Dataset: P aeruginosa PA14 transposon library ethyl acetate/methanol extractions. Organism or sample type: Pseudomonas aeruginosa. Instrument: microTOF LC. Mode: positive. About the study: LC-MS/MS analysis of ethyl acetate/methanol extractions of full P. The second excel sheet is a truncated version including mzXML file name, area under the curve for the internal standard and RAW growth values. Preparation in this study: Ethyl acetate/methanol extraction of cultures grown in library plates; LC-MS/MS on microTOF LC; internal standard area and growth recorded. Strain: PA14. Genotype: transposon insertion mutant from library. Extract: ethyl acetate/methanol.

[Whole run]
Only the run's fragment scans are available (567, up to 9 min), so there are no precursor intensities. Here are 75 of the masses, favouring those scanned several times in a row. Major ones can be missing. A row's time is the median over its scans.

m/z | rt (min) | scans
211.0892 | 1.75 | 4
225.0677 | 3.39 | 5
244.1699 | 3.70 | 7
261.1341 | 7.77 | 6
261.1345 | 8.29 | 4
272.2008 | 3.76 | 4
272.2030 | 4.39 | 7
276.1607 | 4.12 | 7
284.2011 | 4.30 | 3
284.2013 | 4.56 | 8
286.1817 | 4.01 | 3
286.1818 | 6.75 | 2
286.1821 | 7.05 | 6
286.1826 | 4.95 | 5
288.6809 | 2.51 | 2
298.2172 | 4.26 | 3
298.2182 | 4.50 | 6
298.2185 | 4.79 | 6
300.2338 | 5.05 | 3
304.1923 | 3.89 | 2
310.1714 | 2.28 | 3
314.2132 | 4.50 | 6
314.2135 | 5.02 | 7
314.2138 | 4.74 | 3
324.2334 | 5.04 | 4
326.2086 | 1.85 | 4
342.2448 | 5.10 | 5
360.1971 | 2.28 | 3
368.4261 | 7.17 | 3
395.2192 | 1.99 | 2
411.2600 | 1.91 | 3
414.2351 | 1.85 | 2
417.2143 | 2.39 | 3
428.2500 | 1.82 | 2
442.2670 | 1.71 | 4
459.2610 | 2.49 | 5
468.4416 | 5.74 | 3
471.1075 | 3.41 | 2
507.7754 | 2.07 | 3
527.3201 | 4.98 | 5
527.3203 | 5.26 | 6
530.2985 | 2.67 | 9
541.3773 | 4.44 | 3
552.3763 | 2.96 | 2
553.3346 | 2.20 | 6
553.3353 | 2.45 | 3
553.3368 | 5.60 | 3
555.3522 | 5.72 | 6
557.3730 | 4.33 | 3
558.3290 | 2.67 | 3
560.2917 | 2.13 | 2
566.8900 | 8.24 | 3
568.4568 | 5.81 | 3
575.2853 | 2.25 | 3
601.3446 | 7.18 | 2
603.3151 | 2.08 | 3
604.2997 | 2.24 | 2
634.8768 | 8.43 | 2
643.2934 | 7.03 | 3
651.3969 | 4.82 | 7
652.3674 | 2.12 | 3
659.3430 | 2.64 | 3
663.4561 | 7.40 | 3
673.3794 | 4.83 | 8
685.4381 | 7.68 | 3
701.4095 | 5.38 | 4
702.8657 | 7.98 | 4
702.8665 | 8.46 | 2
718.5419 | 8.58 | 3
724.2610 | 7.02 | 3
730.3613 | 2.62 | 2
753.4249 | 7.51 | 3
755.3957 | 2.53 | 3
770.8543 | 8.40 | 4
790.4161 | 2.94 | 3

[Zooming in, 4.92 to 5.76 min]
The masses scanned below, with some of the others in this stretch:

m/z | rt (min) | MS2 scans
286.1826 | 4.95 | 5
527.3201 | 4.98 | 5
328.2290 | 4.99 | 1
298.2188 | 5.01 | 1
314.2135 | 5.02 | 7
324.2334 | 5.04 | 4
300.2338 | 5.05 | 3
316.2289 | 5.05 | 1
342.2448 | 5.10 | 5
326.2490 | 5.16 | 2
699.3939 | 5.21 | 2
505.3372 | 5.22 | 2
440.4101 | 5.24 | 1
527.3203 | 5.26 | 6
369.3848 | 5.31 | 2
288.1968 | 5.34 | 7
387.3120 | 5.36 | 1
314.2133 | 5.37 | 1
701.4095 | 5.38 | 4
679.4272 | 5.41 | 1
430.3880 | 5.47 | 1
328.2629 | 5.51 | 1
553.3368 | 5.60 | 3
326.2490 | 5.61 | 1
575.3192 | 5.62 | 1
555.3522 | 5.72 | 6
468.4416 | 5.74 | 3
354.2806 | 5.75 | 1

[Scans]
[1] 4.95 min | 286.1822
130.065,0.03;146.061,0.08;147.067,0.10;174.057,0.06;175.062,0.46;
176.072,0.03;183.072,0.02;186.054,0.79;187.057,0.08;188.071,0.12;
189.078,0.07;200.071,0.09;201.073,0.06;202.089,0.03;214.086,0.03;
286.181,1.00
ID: Reads as calcium adduct ion (CaC15H29NNa+).

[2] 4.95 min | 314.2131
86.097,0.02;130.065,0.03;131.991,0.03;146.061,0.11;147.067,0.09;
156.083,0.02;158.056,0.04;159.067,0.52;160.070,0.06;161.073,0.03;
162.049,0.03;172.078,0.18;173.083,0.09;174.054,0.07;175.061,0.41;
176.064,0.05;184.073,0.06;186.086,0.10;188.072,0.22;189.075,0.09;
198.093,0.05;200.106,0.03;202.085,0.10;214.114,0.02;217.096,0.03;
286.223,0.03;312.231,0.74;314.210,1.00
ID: C20H28NO2+; most likely C20H27NO2 as [M+H]+. No structure assigned.
Candidates for C20H27NO2 [M+H]+, with the chance of each: 27% 1-hydroxy-2-[(Z)-undec-4-enyl]quinolin-4-one, CCCCCCC=CCCCc1cc(=O)c2ccccc2n1O | 4% 1-methoxy-3-methyl-2-[(E)-non-2-enyl]quinolin-4-one, CCCCCCC=CCc1c(C)c(=O)c2ccccc2n1OC | 69% none of these
Annotated peaks: 146.061: C9H8NO+ | 174.054: C10H8NO2+ | 188.072: C11H10NO2+ | 198.093: C13H12NO+ | 200.106: C13H14NO+ | 202.085: C12H12NO2+ | 314.210: C20H28NO2+ precursor

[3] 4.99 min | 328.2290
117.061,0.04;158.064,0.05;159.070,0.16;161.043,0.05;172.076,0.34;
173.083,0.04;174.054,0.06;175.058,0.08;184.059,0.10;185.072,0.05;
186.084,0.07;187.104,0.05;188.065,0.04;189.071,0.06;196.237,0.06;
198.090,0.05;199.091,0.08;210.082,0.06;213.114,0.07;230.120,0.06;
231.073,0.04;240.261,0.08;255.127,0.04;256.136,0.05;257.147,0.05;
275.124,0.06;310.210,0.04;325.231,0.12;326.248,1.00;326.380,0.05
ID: Best ion formula, uncertain: C21H30NO2+. A better scan would help confirm this. Much of the strong signal is not assigned to this ion.

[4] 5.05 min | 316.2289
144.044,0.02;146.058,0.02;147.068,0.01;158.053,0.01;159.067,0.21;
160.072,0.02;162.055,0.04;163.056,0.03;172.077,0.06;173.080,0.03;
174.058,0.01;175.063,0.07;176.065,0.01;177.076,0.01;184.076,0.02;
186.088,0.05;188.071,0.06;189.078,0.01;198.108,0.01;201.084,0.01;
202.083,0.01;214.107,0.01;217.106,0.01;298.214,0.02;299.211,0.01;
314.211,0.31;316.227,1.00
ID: Best ion formula, uncertain: C20H30NO2+.
Annotated peaks: 144.044: C9H6NO+ | 162.055: C9H8NO2+ | 163.056: C13H7+ | 172.077: C11H10NO+ | 188.071: C11H10NO2+ | 298.214: C20H28NO+ (H2O lost) | 316.227: C20H30NO2+ precursor

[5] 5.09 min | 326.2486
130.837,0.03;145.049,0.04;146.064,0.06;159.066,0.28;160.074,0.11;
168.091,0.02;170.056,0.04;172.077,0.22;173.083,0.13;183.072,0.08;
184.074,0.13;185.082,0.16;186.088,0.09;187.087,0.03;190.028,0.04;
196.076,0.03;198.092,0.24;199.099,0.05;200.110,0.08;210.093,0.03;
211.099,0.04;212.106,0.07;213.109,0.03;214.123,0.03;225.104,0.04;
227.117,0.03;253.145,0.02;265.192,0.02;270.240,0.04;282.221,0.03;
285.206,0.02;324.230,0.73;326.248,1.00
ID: C22H32NO+; most likely C22H31NO as [M+H]+. No structure assigned. Likely class: Quinolines and derivatives.
Annotated peaks: 160.074: C10H10NO+ | 172.077: C11H10NO+ | 198.092: C13H12NO+ | 212.106: C14H14NO+ | 326.248: C22H32NO+ precursor

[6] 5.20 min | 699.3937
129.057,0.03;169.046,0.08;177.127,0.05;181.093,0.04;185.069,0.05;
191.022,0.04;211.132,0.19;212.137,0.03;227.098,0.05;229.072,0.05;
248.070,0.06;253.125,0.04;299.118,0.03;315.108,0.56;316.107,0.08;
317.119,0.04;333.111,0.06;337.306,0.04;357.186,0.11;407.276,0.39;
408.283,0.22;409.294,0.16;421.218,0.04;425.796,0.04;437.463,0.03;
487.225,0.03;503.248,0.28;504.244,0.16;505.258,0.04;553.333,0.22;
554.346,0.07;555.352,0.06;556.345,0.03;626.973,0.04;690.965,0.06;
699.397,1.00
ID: C34H60NaO13+; most likely C34H60O13 as [M+Na]+. No structure assigned.
Candidates for C34H60O13 [M+Na]+, with the chance of each: 12% CCCCCCCC=CC(CC(=O)O)OC(=O)CC(CCCCCCC)OC1OC(C)C(O)C(O)C1OC1OC(C)C(O)C(O)C1O (in silico) | 88% none of these
Annotated peaks: 169.046: C6H10NaO4+ | 229.072: C10H13O6+ | 253.125: C17H17O2+ | 421.218: C21H34NaO7+ | 505.258: C22H42NaO11+ | 553.333: C28H50NaO9+ | 699.397: C34H60NaO13+ precursor

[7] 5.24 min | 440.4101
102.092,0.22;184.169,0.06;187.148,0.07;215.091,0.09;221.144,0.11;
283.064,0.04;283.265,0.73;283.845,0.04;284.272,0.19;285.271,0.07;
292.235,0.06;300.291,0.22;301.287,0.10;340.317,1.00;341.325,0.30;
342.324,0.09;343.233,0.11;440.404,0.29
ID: C27H54NO3+; most likely C27H53NO3 as [M+H]+. No structure assigned. A better scan would help confirm this.
Candidates for C27H53NO3 [M+H]+, with the chance of each: 15% CCCCCCCCCCCCCCCC(=O)OCCN1C(C)(C)CC(O)CC1(C)C (in silico) | 85% none of these
Annotated peaks: 102.092: C5H12NO+ | 184.169: C11H22NO+ | 187.148: C14H19+ | 283.265: C18H35O2+ | 300.291: C18H38NO2+ | 340.317: C21H42NO2+

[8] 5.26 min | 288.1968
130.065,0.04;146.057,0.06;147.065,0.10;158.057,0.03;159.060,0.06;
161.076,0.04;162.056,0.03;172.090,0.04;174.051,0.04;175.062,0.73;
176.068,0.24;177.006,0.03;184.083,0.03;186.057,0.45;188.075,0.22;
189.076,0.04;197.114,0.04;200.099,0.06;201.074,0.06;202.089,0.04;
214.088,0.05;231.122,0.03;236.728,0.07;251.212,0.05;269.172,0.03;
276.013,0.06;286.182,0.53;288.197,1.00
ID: Ion formula C18H26NO2+; adduct and structure open. A better scan would help confirm this.

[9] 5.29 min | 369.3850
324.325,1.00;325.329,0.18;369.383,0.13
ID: Likely Stearamidopropyl dimethylamine, CCCCCCCCCCCCCCCCCC(=O)NCCCN(C)C or a close isomer (C23H48N2O, [M+H]+).
Annotated peaks: 324.325: C21H42NO+ (C2H7N lost) | 369.383: C23H49N2O+ precursor

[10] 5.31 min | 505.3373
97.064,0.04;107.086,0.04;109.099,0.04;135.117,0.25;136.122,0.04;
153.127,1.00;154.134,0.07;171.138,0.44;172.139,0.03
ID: Likely Rha-C10-C10, CCCCCCCC(CC(=O)O)OC(=O)CC(CCCCCCC)OC1OC(C)C(O)C(O)C1O or a close isomer (C26H48O9, [M+H]+).
Annotated peaks: 97.064: C6H9O+ | 135.117: C10H15+ | 153.127: C10H17O+ | 171.138: C10H19O2+

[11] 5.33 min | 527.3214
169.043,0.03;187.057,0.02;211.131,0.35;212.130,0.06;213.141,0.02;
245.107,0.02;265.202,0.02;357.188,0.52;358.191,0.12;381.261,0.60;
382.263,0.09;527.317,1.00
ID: Comes out with scan 10, and the two masses fit one molecule, C26H48O9, as [M+H]+ there and [M+Na]+ here. Likely Rha-C10-C10, CCCCCCCC(CC(=O)O)OC(=O)CC(CCCCCCC)OC1OC(C)C(O)C(O)C1O or a close isomer (C26H48O9, [M+Na]+).
Annotated peaks: 381.261: C20H38NaO5+ | 527.317: C26H48NaO9+ precursor

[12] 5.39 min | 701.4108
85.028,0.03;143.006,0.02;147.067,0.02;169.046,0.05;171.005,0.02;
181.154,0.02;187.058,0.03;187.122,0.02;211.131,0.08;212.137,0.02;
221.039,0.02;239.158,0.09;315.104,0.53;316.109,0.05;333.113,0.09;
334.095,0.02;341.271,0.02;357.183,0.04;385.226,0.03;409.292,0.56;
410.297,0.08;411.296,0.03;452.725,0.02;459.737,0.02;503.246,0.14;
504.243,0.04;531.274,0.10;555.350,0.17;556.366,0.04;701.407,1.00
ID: Tentatively CCCCCCCCCC(CC(=O)O)OC(=O)CC(CCCCCCC)OC1OC(C)C(O)C(O)C1OC1OC(C)C(O)C(O)C1O or a related isomer (C34H62O13, [M+Na]+).
Candidates for C34H62O13 [M+Na]+, with the chance of each: 38% CCCCCCCCCC(CC(=O)O)OC(=O)CC(CCCCCCC)OC1OC(C)C(O)C(O)C1OC1OC(C)C(O)C(O)C1O | 62% none of these
Annotated peaks: 169.046: C6H10NaO4+ | 385.226: C20H33O7+ | 555.350: C28H52NaO9+ | 701.407: C34H62NaO13+ precursor

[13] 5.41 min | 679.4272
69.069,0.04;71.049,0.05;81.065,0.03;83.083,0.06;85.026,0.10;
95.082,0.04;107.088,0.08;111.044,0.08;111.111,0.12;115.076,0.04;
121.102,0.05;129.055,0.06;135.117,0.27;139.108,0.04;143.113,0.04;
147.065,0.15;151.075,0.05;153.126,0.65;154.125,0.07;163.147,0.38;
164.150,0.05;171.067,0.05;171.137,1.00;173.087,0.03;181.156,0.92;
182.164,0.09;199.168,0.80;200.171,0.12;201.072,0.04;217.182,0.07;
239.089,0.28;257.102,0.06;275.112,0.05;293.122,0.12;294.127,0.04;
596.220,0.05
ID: Appears at about the same time as scan 12, and the two masses fit one molecule, C34H62O13, as [M+Na]+ there and [M+H]+ here. Without that clue: Tentatively CCCCCCCCCC(CC(=O)OC(CCCCCCC)CC(=O)O)OC1OC(C)C(O)C(O)C1OC1OC(C)C(O)C(O)C1O or a related isomer (C34H62O13, [M+H]+).
Candidates for C34H62O13 [M+H]+, with the chance of each: 18% CCCCCCCCCC(CC(=O)OC(CCCCCCC)CC(=O)O)OC1OC(C)C(O)C(O)C1OC1OC(C)C(O)C(O)C1O | 14% CCCCCCCCCC(CC(=O)O)OC(=O)CC(CCCCCCC)OC1OC(C)C(O)C(O)C1OC1OC(C)C(O)C(O)C1O | 68% none of these
Annotated peaks: 71.049: C4H7O+ | 111.044: C6H7O2+ | 115.076: C6H11O2+ | 121.102: C9H13+ | 129.055: C6H9O3+ | 135.117: C10H15+ | 147.065: C6H11O4+ | 151.075: C9H11O2+ | 153.126: C10H17O+ | 163.147: C12H19+ | 171.137: C10H19O2+ | 199.168: C12H23O2+ | 239.089: C12H15O5+ | 257.102: C12H17O6+ | 275.112: C12H19O7+ | 293.122: C12H21O8+

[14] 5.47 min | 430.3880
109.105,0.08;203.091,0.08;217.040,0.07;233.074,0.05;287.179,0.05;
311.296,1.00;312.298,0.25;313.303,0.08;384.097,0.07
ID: Tentatively bis(2-hydroxyethyl)-methyl-(2-octadecanoyloxyethyl)azanium, CCCCCCCCCCCCCCCCCC(=O)OCC[N+](C)(CCO)CCO or a related isomer (C25H52NO4, [M]+).
Annotated peaks: 311.296: C20H39O2+

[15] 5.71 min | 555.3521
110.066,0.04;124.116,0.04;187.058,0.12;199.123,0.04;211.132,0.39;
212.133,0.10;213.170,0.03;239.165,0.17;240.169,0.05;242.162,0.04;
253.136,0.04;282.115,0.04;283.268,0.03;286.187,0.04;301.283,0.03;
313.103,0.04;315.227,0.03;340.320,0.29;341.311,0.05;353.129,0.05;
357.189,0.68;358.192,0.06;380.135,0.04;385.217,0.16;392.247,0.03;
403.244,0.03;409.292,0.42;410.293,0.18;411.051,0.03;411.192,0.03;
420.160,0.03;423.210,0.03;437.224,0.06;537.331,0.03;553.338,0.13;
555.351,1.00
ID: Tentatively CCCCCCCCCC(CC(=O)O)OC(=O)CC(CCCCCCC)OC1OC(C)C(O)C(O)C1O or a related isomer (C28H52O9, [M+Na]+).
Candidates for C28H52O9 [M+Na]+, with the chance of each: 41% CCCCCCCCCC(CC(=O)O)OC(=O)CC(CCCCCCC)OC1OC(C)C(O)C(O)C1O | 14% CCCCCCCCCC(CC(=O)OC(CCCCCCC)CC(=O)O)OC1OC(C)C(O)C(O)C1O | 45% none of these
Annotated peaks: 239.165: C14H23O3+ | 315.227: C19H32NaO2+ | 385.217: C18H34NaO7+ | 409.292: C22H42NaO5+ | 555.351: C28H52NaO9+ precursor

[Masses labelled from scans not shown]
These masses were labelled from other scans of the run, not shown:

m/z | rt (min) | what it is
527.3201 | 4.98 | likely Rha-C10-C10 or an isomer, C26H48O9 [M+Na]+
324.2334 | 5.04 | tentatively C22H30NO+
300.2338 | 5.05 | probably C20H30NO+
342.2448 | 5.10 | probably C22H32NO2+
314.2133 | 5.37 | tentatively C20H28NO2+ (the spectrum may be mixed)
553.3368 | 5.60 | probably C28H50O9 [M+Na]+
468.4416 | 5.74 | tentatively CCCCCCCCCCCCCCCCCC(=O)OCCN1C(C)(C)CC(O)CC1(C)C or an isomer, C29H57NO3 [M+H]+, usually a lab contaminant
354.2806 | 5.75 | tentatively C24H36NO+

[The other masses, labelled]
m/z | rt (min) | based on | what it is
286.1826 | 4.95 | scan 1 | probably a calcium adduct ion
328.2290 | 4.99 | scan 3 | tentatively C21H30NO2+ (the spectrum may be mixed)
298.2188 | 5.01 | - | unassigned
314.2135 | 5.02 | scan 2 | probably C20H27NO2 [M+H]+
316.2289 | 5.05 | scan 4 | tentatively C20H30NO2+
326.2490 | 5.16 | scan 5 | probably C22H31NO [M+H]+
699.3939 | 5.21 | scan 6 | probably C34H60O13 [M+Na]+
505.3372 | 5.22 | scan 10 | likely Rha-C10-C10 or an isomer, C26H48O9 [M+H]+
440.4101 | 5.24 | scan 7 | probably C27H53NO3 [M+H]+
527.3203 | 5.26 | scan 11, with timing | probably [M+Na]+ of the molecule that gives 505.3372 (likely Rha-C10-C10 or an isomer)
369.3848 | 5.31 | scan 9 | likely Stearamidopropyl dimethylamine or an isomer, C23H48N2O [M+H]+, usually a lab contaminant
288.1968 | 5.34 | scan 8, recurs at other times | probably C18H26NO2+ (perhaps background, or a peak's tail)
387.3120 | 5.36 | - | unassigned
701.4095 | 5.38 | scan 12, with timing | tentatively CCCCCCCCCC(CC(=O)O)OC(=O)CC(CCCCCCC)OC1OC(C)C(O)C(O)C1OC1OC(C)C(O)C(O)C1O or an isomer, C34H62O13 [M+Na]+, though it may just be [M+Na]+ of the molecule that gives 679.4272 (C34H62O13)
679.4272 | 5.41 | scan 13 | tentatively CCCCCCCCCC(CC(=O)OC(CCCCCCC)CC(=O)O)OC1OC(C)C(O)C(O)C1OC1OC(C)C(O)C(O)C1O or an isomer, C34H62O13 [M+H]+
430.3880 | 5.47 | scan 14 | tentatively bis(2-hydroxyethyl)-methyl-(2-octadecanoyloxyethyl)azanium or an isomer, C25H52NO4 [M]+, usually a lab contaminant
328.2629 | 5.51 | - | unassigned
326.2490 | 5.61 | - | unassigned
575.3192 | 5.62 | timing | probably [M+2Na-H]+ of the molecule that gives 553.3368 (C28H50O9)
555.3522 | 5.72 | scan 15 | tentatively CCCCCCCCCC(CC(=O)O)OC(=O)CC(CCCCCCC)OC1OC(C)C(O)C(O)C1O or an isomer, C28H52O9 [M+Na]+

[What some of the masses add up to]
- At 5.22 min, 2 masses probably come from one molecule, likely Rha-C10-C10 or an isomer (C26H48O9): 505.3372 [M+H]+ and 527.3203 [M+Na]+.
- At 5.60 min, 2 masses probably come from one molecule, C28H50O9: 553.3368 [M+Na]+ and 575.3192 [M+2Na-H]+.